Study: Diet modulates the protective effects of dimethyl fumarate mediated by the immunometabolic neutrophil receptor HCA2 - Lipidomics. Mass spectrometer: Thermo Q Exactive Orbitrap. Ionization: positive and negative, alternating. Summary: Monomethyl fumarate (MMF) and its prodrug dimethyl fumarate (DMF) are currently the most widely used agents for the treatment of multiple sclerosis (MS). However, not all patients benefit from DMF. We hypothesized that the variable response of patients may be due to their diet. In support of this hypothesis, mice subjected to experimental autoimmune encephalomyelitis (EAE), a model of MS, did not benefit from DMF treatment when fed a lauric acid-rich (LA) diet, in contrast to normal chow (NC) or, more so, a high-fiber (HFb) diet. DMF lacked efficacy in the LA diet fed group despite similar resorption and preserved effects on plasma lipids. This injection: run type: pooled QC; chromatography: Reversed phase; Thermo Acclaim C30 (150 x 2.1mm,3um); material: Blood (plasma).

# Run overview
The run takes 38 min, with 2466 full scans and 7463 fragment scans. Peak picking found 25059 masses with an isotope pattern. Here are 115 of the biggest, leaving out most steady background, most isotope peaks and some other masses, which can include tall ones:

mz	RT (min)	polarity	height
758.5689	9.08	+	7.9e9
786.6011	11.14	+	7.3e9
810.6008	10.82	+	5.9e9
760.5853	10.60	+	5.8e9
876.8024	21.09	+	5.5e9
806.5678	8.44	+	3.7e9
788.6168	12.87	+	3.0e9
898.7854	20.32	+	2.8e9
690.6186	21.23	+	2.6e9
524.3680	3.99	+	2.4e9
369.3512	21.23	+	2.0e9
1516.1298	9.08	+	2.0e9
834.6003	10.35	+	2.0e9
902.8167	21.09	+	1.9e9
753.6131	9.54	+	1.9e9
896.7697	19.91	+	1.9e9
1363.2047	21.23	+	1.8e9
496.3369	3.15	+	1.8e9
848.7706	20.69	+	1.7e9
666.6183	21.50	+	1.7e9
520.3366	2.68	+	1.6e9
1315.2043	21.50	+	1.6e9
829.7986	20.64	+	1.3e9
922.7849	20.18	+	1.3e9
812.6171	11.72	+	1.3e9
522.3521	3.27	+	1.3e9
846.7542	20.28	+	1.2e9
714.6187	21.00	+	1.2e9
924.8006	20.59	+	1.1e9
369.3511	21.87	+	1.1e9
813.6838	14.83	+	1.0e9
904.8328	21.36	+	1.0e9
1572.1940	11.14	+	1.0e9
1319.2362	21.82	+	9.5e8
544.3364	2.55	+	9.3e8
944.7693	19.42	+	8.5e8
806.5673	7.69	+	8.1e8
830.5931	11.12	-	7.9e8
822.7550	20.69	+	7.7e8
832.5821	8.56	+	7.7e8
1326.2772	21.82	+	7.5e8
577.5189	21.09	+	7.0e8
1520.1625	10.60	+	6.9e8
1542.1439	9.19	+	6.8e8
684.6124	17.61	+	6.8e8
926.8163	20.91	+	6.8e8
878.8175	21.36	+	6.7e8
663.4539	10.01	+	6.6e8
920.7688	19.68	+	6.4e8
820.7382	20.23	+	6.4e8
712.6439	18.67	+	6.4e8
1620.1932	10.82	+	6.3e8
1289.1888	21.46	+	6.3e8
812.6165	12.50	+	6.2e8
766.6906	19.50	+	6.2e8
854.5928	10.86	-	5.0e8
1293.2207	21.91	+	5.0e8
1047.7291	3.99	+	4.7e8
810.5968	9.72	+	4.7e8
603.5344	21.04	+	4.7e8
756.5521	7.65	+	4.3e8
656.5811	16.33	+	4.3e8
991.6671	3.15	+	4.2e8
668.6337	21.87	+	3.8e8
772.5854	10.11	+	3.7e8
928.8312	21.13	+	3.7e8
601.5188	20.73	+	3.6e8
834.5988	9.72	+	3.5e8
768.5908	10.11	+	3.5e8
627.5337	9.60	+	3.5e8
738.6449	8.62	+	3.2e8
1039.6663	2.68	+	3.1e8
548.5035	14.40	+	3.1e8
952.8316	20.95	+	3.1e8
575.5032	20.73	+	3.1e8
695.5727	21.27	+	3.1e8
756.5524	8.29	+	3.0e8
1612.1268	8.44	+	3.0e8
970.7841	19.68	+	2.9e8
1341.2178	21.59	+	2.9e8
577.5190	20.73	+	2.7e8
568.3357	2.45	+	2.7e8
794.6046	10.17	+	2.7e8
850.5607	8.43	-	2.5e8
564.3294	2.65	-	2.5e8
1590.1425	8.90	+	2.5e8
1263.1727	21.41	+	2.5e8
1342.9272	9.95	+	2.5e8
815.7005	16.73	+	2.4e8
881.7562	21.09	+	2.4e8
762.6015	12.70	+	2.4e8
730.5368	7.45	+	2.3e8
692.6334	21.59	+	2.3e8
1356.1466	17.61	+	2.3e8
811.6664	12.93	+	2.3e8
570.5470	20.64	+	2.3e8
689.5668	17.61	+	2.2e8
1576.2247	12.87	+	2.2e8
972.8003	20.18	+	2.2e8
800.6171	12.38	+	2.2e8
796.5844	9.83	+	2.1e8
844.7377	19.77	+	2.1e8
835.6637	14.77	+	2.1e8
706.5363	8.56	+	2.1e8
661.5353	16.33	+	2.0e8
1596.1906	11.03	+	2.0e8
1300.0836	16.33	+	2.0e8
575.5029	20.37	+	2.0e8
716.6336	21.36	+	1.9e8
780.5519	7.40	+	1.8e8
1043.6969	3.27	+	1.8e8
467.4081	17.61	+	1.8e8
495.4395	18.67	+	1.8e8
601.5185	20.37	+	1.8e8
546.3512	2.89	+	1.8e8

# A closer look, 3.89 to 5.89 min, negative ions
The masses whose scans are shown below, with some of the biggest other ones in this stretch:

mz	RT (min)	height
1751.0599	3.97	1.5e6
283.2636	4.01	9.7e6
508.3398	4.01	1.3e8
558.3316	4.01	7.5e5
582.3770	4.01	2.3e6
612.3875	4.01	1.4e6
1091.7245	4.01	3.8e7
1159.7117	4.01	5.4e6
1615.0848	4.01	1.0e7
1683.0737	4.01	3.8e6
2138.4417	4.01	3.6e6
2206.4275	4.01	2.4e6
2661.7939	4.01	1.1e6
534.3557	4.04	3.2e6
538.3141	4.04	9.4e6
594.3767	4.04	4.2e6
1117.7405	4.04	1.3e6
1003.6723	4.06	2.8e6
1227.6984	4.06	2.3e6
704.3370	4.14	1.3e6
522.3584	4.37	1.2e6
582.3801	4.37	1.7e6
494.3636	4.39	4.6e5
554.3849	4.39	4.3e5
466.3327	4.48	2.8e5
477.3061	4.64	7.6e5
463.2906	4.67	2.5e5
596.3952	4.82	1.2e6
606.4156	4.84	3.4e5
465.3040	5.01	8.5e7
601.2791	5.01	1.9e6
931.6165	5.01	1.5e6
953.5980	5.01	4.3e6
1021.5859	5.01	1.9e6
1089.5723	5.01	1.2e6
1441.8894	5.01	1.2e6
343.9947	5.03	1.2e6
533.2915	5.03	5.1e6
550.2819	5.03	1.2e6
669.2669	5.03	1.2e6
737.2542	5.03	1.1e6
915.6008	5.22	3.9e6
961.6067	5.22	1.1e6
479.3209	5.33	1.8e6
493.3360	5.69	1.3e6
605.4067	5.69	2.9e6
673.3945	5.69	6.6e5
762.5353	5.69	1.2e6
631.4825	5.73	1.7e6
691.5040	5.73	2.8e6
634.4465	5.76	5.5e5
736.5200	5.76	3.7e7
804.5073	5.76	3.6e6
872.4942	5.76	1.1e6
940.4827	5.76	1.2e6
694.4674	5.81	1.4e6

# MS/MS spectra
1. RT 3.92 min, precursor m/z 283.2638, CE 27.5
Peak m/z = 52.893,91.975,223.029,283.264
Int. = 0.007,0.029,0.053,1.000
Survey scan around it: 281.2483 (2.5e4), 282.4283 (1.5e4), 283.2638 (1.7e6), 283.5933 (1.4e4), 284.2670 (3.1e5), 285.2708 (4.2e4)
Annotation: Best ion formula, uncertain: C18H35O2-. A better scan would help confirm this.

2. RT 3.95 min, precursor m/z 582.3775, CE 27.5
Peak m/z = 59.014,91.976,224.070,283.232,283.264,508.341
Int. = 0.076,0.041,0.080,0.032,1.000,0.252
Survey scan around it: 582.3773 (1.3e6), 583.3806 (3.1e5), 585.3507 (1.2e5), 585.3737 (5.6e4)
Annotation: Tentatively the lipid LPC 18:0 (C26H54NO7P, [M+CH3COO]-).
Fragment ions: 508.341 C25H51NO7P- (C3H6O2 lost) | 283.264 C18H35O2- | 224.070 C7H15NO5P- | 59.014 C2H3O2-

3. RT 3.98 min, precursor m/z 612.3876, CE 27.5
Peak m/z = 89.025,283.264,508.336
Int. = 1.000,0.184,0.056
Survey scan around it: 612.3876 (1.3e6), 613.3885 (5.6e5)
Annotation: Best ion formula, uncertain: C29H59NO10P-. Another ion of the same compound would help confirm this.
Fragment ions: 283.264 C18H35O2- | 89.025 C3H5O3-

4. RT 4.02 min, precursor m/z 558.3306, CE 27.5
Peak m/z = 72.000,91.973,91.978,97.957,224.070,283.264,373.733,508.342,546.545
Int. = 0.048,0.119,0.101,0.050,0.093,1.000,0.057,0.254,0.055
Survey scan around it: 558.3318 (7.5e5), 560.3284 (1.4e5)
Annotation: Comes out with scan 2, and together they fit one molecule, C26H54NO7P, as [M+CH3COO]- there and [M+Cl]- here. Probably LPC 18:0, C26H54NO7P, as [M+Cl]-.
Fragment ions: 283.264 C18H35O2-

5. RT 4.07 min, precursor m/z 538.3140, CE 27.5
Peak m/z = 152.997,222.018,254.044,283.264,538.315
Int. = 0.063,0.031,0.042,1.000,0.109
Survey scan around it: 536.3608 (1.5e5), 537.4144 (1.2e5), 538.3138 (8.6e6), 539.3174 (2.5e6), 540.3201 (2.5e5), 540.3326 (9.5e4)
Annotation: Likely formula C25H50NO9P ([M-H]-, ion C25H49NO9P-).
Chance of each structure for C25H50NO9P [M-H]-: 22% CCCCCCCCCCCCCCCCCC(=O)OCC(O)COP(=O)(O)OCC(N)C(=O)OC | 5% CCCCCCCCCCCCCCCCCC(=O)OCC(COP(=O)(O)OCC(N)C(=O)O)OC | 73% other
Fragment ions: 538.315 C25H49NO9P- precursor | 283.264 C18H35O2- | 254.044 C7H13NO7P- | 152.997 C3H6O5P-

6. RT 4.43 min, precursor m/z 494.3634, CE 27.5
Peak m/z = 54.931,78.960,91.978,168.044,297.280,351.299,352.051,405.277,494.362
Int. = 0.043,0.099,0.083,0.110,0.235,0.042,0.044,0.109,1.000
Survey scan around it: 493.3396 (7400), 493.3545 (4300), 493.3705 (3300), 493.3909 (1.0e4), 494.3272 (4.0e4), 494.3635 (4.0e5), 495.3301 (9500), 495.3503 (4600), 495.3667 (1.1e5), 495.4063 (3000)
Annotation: Best ion formula, uncertain: C25H53NO6P-.
Chance of each structure for C25H54NO6P [M-H]-: 17% CCCCCCCCCCCCCCCCCCOCC(O)COP(=O)(O)OCCN(C)C | 83% other
Fragment ions: 494.362 C25H53NO6P- precursor | 405.277 C21H42O5P- (C4H11NO lost) | 297.280 C19H37O2- | 168.044 C4H11NO4P- | 78.960 O3P-

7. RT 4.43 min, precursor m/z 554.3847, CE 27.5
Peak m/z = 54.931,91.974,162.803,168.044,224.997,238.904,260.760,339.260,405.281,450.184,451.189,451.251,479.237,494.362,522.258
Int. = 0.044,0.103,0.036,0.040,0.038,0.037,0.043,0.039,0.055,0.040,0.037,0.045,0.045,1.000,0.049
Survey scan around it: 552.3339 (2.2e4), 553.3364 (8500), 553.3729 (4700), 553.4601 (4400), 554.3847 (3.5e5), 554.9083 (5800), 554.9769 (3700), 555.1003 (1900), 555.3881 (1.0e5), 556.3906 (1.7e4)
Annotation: Tentatively the lipid LPC O-18:0 (C26H56NO6P, [M+HCOO]-). A better scan would help confirm this.
Fragment ions: 494.362 C25H53NO6P- (C2H4O2 lost)

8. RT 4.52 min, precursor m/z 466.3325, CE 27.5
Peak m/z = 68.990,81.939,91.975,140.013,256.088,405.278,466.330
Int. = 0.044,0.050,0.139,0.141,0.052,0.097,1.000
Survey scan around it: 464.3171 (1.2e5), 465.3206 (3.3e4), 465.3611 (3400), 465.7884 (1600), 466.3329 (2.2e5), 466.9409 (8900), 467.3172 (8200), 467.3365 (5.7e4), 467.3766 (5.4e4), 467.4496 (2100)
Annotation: Best ion formula, uncertain: C23H49NO6P-. A better scan would help confirm this.
Fragment ions: 466.330 C23H49NO6P- precursor | 405.278 C21H42O5P- (C2H7NO lost)

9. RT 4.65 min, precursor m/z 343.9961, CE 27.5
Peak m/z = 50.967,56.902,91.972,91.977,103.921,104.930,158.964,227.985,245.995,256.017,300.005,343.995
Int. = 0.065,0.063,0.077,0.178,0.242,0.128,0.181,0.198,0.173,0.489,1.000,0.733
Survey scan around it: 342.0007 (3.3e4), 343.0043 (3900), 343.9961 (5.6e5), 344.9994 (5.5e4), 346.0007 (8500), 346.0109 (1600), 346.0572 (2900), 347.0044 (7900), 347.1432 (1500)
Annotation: Tentative formulas, best first: C7H11N3O9PS- 0.09. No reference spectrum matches.

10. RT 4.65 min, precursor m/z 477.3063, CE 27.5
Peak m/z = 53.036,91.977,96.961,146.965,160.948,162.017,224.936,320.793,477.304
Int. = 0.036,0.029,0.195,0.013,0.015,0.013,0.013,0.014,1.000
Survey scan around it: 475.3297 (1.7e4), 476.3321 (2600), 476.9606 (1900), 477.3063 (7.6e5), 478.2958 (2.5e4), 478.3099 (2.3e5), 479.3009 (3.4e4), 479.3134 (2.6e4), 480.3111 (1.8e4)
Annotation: Best ion formula, uncertain: C28H45O4S-. A better scan would help confirm this.
Chance of each structure for C28H46O4S [M-H]-: 20% 24-methylene-cholesterol sulfate, C=C(CCC(C)C1CCC2C3CC=C4CC(OS(=O)(=O)O)CCC4(C)C3CCC12C)C(C)C | 4% C=CC(C)CCCC(C)C1CCC2C3CC=C4CC(OS(=O)(=O)O)CCC4(C)C3CCC12C | 76% other
Fragment ions: 477.304 C28H45O4S- precursor | 96.961 HO4S-

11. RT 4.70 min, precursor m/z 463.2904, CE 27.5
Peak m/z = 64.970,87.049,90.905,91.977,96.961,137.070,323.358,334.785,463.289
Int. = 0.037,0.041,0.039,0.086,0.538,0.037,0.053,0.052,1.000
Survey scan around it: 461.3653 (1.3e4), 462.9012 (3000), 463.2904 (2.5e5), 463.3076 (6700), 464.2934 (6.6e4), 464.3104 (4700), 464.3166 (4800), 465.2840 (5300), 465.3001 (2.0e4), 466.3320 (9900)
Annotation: Best ion formula, uncertain: C27H43O4S-. A better scan would help confirm this.
Chance of each structure for C27H44O4S [M-H]-: 22% Vitamin D3 sulfoconjugate, C=C1CCC(OS(=O)(=O)O)CC1=CC=C1CCCC2(C)C1CCC2C(C)CCCC(C)C | 7% cholesta-5,7-dien-3beta-ol 3-sulfate, CC(C)CCCC(C)C1CCC2C3=CC=C4CC(OS(=O)(=O)O)CCC4(C)C3CCC21C | 3% CC(C)=CCCC(C)C1CCC2C3CC=C4CC(OS(=O)(=O)O)CCC4(C)C3CCC12C | 3% CC(C)CCCC(C)C1CCC2C3=C(CCC21C)C1(C)CCC(OS(=O)(=O)O)CC1C=C3 | 65% other
Fragment ions: 463.289 C27H43O4S- precursor | 96.961 HO4S- | 64.970 HO2S-

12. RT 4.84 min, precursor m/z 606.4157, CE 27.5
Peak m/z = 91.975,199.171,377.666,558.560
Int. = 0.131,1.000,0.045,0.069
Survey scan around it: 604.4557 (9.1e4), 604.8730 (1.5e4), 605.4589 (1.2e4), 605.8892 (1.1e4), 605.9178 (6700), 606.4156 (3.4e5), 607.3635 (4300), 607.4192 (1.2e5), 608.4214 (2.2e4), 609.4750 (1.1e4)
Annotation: Tentatively the lipid PE 26:0 (C31H62NO8P, [M-H]-).
Fragment ions: 199.171 C12H23O2-

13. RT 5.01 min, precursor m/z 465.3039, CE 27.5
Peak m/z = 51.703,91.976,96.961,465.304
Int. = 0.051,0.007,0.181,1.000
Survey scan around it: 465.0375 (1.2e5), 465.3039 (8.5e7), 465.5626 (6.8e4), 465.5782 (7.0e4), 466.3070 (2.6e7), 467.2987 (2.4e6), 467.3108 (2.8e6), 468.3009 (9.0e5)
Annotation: Likely cholesterol sulfate, CC(C)CCCC(C)C1CCC2C3CC=C4CC(OS(=O)(=O)O)CCC4(C)C3CCC12C or a close isomer (C27H46O4S, [M-H]-). Class: Steroids and steroid derivatives.
Chance of each structure for C27H46O4S [M-H]-: 41% cholesterol sulfate, CC(C)CCCC(C)C1CCC2C3CC=C4CC(OS(=O)(=O)O)CCC4(C)C3CCC12C | 5% CC(CCC(C)(C)C)C1CCC2C3CC=C4CC(OS(=O)(=O)O)CCC4(C)C3CCC12C | 54% other
Fragment ions: 465.304 C27H45O4S- precursor | 96.961 HO4S-

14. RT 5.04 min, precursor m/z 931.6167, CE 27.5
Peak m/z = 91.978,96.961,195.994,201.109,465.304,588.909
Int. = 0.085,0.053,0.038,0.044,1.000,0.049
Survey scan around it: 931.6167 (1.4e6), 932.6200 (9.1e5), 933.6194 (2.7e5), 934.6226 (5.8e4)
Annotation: Elutes with scan 13, and the two masses fit one molecule, C27H46O4S, as [M-H]- there and [2M-H]- here. So this ion is probably C54H91O8S2-.
Fragment ions: 96.961 HO4S-

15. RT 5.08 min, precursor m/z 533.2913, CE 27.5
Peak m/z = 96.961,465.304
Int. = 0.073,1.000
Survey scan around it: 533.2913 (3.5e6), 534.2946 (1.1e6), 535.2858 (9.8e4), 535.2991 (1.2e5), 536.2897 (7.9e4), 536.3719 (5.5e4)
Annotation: Elutes with scan 13, and the two masses fit one molecule, C27H46O4S, as [M-H]- there and [M-H+HCOONa]- here. Likely cholesterol sulfate, CC(C)CCCC(C)C1CCC2C3CC=C4CC(OS(=O)(=O)O)CCC4(C)C3CCC12C or a close isomer (C27H46O4S, [M-H+HCOONa]-). Another ion of the same compound would help confirm this.
Fragment ions: 96.961 HO4S-

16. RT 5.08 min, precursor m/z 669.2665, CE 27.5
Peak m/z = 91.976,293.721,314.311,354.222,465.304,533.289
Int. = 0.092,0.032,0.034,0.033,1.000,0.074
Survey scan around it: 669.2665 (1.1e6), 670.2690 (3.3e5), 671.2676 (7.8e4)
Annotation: Tentative formulas, best first: C32H46O13P- 0.33. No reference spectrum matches.

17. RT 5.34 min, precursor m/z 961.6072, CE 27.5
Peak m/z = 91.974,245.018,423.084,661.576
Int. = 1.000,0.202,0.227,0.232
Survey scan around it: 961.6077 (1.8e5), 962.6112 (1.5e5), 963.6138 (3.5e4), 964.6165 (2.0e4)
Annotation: Ion formula C57H85O12-; adduct and structure open. Another ion of the same compound would help confirm this.

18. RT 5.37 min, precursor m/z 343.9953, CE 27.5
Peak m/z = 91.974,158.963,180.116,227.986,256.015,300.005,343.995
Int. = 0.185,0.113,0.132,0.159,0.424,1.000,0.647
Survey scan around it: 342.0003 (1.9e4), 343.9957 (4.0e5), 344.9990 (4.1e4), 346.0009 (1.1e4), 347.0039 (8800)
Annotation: Neutral losses: CO2 to 300.005. Tentative formulas, best first: C7H11N3O9PS- 0.16. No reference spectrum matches.

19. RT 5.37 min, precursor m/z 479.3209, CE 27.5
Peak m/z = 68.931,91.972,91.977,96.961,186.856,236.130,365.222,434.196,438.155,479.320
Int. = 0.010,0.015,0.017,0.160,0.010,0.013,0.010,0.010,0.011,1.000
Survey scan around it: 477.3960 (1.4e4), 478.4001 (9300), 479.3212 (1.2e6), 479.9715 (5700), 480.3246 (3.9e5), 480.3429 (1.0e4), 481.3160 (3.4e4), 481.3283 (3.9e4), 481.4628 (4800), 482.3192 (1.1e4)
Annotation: Tentatively CC(C)C(C)CCC(C)C1CCC2C3CC=C4CC(OS(=O)(=O)O)CCC4(C)C3CCC12C or a related isomer (C28H48O4S, [M-H]-). A better scan would help confirm this.
Chance of each structure for C28H48O4S [M-H]-: 16% CC(C)C(C)CCC(C)C1CCC2C3CC=C4CC(OS(=O)(=O)O)CCC4(C)C3CCC12C | 5% CC1CCC2(C)C(=CCC3C2CCC2(C)C(C(C)CCC(OS(=O)(=O)O)C(C)C)CCC32)C1 | 4% C=C(CCC(C)C1CCC2C3CCC4CC(OS(=O)(=O)O)CCC4(C)C3CCC12C)C(C)C | 75% other
Fragment ions: 479.320 C28H47O4S- precursor | 96.961 HO4S-

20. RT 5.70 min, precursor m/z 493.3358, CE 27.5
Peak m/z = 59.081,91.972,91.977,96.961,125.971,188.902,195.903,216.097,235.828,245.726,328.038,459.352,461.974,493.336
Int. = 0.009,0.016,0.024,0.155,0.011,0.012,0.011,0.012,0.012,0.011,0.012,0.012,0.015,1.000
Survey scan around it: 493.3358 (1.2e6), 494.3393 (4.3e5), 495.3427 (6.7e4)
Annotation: Likely beta-Sitosteryl sulfate, CCC(CCC(C)C1CCC2C3CC=C4CC(OS(=O)(=O)O)CCC4(C)C3CCC12C)C(C)C or a close isomer (C29H50O4S, [M-H]-). Class: Steroids and steroid derivatives. A better scan would help confirm this.
Chance of each structure for C29H50O4S [M-H]-: 27% beta-Sitosteryl sulfate, CCC(CCC(C)C1CCC2C3CC=C4CC(OS(=O)(=O)O)CCC4(C)C3CCC12C)C(C)C | 8% CCC(CCC(C)C1CCC2C3=CCC4CC(OS(=O)(=O)O)CCC4(C)C3CCC21C)C(C)C | 5% CC(C)CCCC(C)C1CCC2(C)C3CC=C4CC(OS(=O)(=O)O)CCC4(C)C3(C)CCC12C | 3% CCC(CCC(C)C1CCC2C3C=CC4CC(OS(=O)(=O)O)CCC4(C)C3CCC12C)C(C)C | 57% other
Fragment ions: 493.336 C29H49O4S- precursor | 459.352 C29H47O4- (H2S lost) | 96.961 HO4S-

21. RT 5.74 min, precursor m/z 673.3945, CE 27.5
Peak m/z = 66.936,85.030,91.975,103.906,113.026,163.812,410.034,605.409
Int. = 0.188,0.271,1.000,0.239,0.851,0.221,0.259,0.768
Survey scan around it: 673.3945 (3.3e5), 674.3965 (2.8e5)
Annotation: Fragments with one fitting formula: 113.026 C5H5O3-, 85.030 C4H5O2-. Commonly read as 113.026 (hexuronic acid or hexose fragment), though other structures fit. Tentative formulas, best first: C38H57O10- 0.18. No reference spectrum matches.

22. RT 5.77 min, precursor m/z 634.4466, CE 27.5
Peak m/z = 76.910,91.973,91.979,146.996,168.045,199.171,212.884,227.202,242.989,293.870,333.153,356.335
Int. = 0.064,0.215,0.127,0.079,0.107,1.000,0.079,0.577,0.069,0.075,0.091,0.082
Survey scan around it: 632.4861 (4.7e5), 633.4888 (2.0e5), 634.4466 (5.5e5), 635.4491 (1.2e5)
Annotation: Likely formula C33H66NO8P ([M-H]-, ion C33H65NO8P-). A better scan would help confirm this.
Fragment ions: 227.202 C14H27O2- | 199.171 C12H23O2-

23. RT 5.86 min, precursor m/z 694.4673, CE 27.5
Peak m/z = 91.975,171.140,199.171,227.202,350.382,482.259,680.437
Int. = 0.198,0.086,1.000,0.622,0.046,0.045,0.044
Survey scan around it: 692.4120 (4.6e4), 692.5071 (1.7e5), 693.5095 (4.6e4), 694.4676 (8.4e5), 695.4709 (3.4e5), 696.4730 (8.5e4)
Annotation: Likely formula C34H68NO8P ([M+HCOO]-, ion C35H69NO10P-).
Fragment ions: 350.382 C24H48N- | 227.202 C14H27O2- | 199.171 C12H23O2- | 171.140 C10H19O2-

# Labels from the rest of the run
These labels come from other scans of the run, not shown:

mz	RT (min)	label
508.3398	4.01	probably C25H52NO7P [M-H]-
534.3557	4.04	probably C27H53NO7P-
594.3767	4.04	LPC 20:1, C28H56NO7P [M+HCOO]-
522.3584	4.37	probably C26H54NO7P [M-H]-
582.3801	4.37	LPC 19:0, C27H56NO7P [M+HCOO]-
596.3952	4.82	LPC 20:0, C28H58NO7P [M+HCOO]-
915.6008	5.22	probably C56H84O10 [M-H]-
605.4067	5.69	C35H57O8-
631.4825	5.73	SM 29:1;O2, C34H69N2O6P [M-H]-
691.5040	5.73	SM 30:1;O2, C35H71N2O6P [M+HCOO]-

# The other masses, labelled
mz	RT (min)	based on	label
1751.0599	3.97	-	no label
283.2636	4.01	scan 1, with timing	C18H35O2-, probably an in-source fragment of the molecule that gives 538.3141 (C25H50NO9P)
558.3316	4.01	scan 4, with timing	probably [M+Cl]- of the molecule that gives 582.3770 (tentatively LPC 18:0)
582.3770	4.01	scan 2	tentatively LPC 18:0, C26H54NO7P [M+CH3COO]-
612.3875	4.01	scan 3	tentatively C29H59NO10P-
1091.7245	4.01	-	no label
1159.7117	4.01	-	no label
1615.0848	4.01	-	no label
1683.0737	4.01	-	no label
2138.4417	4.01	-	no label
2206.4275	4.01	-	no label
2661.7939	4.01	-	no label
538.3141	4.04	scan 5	probably C25H50NO9P [M-H]-
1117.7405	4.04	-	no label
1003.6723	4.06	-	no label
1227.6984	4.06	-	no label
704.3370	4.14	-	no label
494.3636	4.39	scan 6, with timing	C25H53NO6P-, probably an in-source fragment of the molecule that gives 554.3849 (tentatively LPC O-18:0)
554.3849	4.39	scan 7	tentatively LPC O-18:0, C26H56NO6P [M+HCOO]-
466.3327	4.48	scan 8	tentatively C23H49NO6P-
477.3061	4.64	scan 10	tentatively C28H45O4S-
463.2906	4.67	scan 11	tentatively C27H43O4S-
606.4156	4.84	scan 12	tentatively PE 26:0, C31H62NO8P [M-H]-
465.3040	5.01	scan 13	likely cholesterol sulfate or an isomer, C27H46O4S [M-H]-
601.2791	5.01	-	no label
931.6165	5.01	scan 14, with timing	probably [2M-H]- of the molecule that gives 465.3040 (likely cholesterol sulfate or an isomer)
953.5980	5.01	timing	probably [2M+Na-2H]- of the molecule that gives 465.3040 (likely cholesterol sulfate or an isomer)
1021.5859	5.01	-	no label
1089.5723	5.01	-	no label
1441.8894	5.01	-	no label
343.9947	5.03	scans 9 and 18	no label
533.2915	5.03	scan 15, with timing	probably [M-H+HCOONa]- of the molecule that gives 465.3040 (likely cholesterol sulfate or an isomer)
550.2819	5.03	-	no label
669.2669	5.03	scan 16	no label
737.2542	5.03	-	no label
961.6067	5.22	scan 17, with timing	probably [M+HCOO]- of the molecule that gives 915.6008 (C56H84O10)
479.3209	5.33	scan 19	tentatively CC(C)C(C)CCC(C)C1CCC2C3CC=C4CC(OS(=O)(=O)O)CCC4(C)C3CCC12C or an isomer, C28H48O4S [M-H]-
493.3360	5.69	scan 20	likely beta-Sitosteryl sulfate or an isomer, C29H50O4S [M-H]-
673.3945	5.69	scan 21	no label
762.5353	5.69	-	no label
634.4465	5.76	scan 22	probably C33H66NO8P [M-H]-
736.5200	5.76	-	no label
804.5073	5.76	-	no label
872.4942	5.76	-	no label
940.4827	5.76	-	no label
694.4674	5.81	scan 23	probably C34H68NO8P [M+HCOO]-

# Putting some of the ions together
- At 4.01 min, 2 masses probably come from one molecule, tentatively LPC 18:0 (C26H54NO7P): 582.3770 [M+CH3COO]- and 558.3316 [M+Cl]-.
- At 4.04 min, 2 masses probably come from one molecule, C25H50NO9P: 538.3141 [M-H]- and 283.2636 fragment.
- At 4.39 min, 2 masses probably come from one molecule, tentatively LPC O-18:0 (C26H56NO6P): 554.3849 [M+HCOO]- and 494.3636 fragment.
- At 5.01 min, 4 masses probably come from one molecule, likely cholesterol sulfate or an isomer (C27H46O4S): 465.3040 [M-H]-, 533.2915 [M-H+HCOONa]-, 931.6165 [2M-H]- and 953.5980 [2M+Na-2H]-.
- At 5.22 min, 2 masses probably come from one molecule, C56H84O10: 915.6008 [M-H]- and 961.6067 [M+HCOO]-.